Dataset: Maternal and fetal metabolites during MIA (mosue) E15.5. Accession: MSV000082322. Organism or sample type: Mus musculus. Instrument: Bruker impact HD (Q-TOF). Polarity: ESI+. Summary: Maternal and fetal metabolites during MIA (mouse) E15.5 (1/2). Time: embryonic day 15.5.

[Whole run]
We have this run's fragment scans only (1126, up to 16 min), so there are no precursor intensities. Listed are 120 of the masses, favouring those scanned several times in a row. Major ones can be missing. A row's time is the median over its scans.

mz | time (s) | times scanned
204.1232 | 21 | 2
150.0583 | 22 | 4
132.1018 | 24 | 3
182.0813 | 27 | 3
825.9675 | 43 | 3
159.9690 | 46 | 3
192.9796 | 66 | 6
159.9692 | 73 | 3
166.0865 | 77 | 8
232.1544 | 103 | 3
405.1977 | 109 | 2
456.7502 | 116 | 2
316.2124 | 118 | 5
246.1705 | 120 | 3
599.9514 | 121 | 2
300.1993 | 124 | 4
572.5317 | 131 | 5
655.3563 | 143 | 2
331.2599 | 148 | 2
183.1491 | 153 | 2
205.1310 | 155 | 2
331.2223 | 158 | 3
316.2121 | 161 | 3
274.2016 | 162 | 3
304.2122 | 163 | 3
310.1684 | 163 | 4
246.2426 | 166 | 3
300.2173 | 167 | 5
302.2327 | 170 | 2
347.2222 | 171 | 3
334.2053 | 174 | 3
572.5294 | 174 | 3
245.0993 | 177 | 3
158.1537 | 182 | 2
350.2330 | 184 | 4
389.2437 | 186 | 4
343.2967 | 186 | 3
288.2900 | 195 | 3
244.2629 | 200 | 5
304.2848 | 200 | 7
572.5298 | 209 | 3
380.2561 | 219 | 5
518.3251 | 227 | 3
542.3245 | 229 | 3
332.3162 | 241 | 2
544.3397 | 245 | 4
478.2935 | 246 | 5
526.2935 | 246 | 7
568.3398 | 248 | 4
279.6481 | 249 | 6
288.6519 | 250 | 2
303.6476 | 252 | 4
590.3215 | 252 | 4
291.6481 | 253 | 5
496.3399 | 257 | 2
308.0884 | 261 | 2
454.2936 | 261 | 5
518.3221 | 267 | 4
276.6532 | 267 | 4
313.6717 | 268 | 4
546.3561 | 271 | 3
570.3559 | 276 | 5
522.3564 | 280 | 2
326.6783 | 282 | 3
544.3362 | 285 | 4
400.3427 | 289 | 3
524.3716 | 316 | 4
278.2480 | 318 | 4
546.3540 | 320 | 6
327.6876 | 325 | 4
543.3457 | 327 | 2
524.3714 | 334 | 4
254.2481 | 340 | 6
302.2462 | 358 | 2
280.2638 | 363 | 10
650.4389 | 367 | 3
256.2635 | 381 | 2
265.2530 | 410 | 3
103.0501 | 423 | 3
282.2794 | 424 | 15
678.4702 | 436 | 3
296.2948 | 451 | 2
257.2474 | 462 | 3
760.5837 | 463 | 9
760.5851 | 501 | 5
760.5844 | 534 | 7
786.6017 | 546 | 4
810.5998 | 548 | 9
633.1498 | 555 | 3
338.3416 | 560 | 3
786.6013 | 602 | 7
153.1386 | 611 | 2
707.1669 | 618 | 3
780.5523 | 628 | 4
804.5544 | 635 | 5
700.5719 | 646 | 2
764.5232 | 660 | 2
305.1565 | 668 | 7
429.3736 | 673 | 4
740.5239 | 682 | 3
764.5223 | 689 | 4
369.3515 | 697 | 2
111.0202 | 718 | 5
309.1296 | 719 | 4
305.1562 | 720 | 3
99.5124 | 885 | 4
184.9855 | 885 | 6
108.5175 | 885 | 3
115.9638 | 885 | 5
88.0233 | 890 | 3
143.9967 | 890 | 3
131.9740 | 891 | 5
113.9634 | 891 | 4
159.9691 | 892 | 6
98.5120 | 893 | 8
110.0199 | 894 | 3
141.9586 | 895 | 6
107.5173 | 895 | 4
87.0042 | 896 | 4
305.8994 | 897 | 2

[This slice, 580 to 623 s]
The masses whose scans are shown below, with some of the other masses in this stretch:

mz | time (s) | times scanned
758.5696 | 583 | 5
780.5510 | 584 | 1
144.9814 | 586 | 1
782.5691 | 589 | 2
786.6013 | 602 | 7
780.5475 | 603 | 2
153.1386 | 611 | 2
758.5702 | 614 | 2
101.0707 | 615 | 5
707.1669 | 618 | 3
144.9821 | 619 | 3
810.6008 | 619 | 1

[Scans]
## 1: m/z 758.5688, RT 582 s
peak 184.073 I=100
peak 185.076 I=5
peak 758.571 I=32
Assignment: Tentatively the lipid PC 34:2 (C42H80NO8P, [M+H]+).

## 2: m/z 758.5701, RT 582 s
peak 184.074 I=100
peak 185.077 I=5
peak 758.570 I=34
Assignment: Tentatively the lipid PC 34:2 (C42H80NO8P, [M+H]+).

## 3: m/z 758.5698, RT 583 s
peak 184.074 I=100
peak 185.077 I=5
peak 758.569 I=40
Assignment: Tentatively the lipid PC 34:2 (C42H80NO8P, [M+H]+).

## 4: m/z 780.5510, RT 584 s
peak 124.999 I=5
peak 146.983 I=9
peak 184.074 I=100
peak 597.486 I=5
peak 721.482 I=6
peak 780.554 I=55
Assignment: Tentative composition C42H80NNaO8P+.

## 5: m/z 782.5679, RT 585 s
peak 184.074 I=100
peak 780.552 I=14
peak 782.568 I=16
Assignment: Tentative composition C44H81NO8P+.

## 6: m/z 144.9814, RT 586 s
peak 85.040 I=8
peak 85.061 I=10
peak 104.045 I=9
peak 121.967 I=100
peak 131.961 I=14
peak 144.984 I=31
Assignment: Likely inorganic or metal-containing ion. A better scan would help confirm this.

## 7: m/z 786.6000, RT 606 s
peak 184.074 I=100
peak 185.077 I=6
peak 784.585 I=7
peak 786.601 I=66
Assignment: [M+H]+ of PC 36:2, C44H84NO8P (rule-based lipid annotation).

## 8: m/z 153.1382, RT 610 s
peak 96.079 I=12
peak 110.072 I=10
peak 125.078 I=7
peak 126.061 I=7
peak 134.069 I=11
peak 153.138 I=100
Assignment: The ion is C9H17N2+.

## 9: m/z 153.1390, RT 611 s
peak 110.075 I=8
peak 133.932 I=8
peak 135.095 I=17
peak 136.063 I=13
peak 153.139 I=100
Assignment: Tentative composition C9H17N2+.

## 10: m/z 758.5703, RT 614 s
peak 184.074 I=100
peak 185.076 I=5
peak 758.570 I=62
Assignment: Tentatively the lipid PC 34:2 (C42H80NO8P, [M+H]+).

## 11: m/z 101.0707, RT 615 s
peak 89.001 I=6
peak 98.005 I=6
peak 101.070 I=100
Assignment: Tentative composition C4H9N2O+. A better scan would help confirm this.

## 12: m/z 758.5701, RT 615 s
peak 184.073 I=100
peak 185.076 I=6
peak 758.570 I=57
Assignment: Tentatively the lipid PC 34:2 (C42H80NO8P, [M+H]+).

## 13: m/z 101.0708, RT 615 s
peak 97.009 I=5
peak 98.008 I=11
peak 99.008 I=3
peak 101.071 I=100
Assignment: Tentative composition C4H9N2O+.

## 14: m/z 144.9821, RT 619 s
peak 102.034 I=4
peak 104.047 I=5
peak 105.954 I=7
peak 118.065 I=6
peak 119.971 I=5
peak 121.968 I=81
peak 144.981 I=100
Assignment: Likely inorganic or metal-containing ion. A better scan would help confirm this.

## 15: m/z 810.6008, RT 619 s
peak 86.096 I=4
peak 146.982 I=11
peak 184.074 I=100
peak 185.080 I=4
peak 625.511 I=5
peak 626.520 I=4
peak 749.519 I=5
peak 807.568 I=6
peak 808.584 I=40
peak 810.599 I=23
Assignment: Likely formula C46H84NO8P ([M+H]+, ion C46H85NO8P+).

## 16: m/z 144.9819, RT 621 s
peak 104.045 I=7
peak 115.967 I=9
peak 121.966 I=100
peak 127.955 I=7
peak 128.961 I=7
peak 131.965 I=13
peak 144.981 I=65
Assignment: Likely inorganic or metal-containing ion.

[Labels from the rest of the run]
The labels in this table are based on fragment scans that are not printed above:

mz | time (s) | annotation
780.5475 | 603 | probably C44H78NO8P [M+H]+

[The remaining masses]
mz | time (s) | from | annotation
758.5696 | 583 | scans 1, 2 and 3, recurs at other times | tentatively PC 34:2, C42H80NO8P [M+H]+ (perhaps background, or a peak's tail)
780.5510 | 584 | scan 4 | tentatively C42H80NNaO8P+
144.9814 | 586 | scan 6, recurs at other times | probably an inorganic or metal-containing ion (perhaps background, or a peak's tail)
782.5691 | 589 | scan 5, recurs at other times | tentatively C44H81NO8P+ (perhaps background, or a peak's tail)
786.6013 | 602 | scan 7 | PC 36:2, C44H84NO8P [M+H]+
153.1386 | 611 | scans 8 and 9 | probably C9H17N2+
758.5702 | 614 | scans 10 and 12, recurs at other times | tentatively PC 34:2, C42H80NO8P [M+H]+ (perhaps background, or a peak's tail)
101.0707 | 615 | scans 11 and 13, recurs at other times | tentatively C4H9N2O+ (perhaps background, or a peak's tail)
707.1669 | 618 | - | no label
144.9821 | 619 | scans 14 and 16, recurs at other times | probably an inorganic or metal-containing ion (perhaps background, or a peak's tail)
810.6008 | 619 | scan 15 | probably C46H84NO8P [M+H]+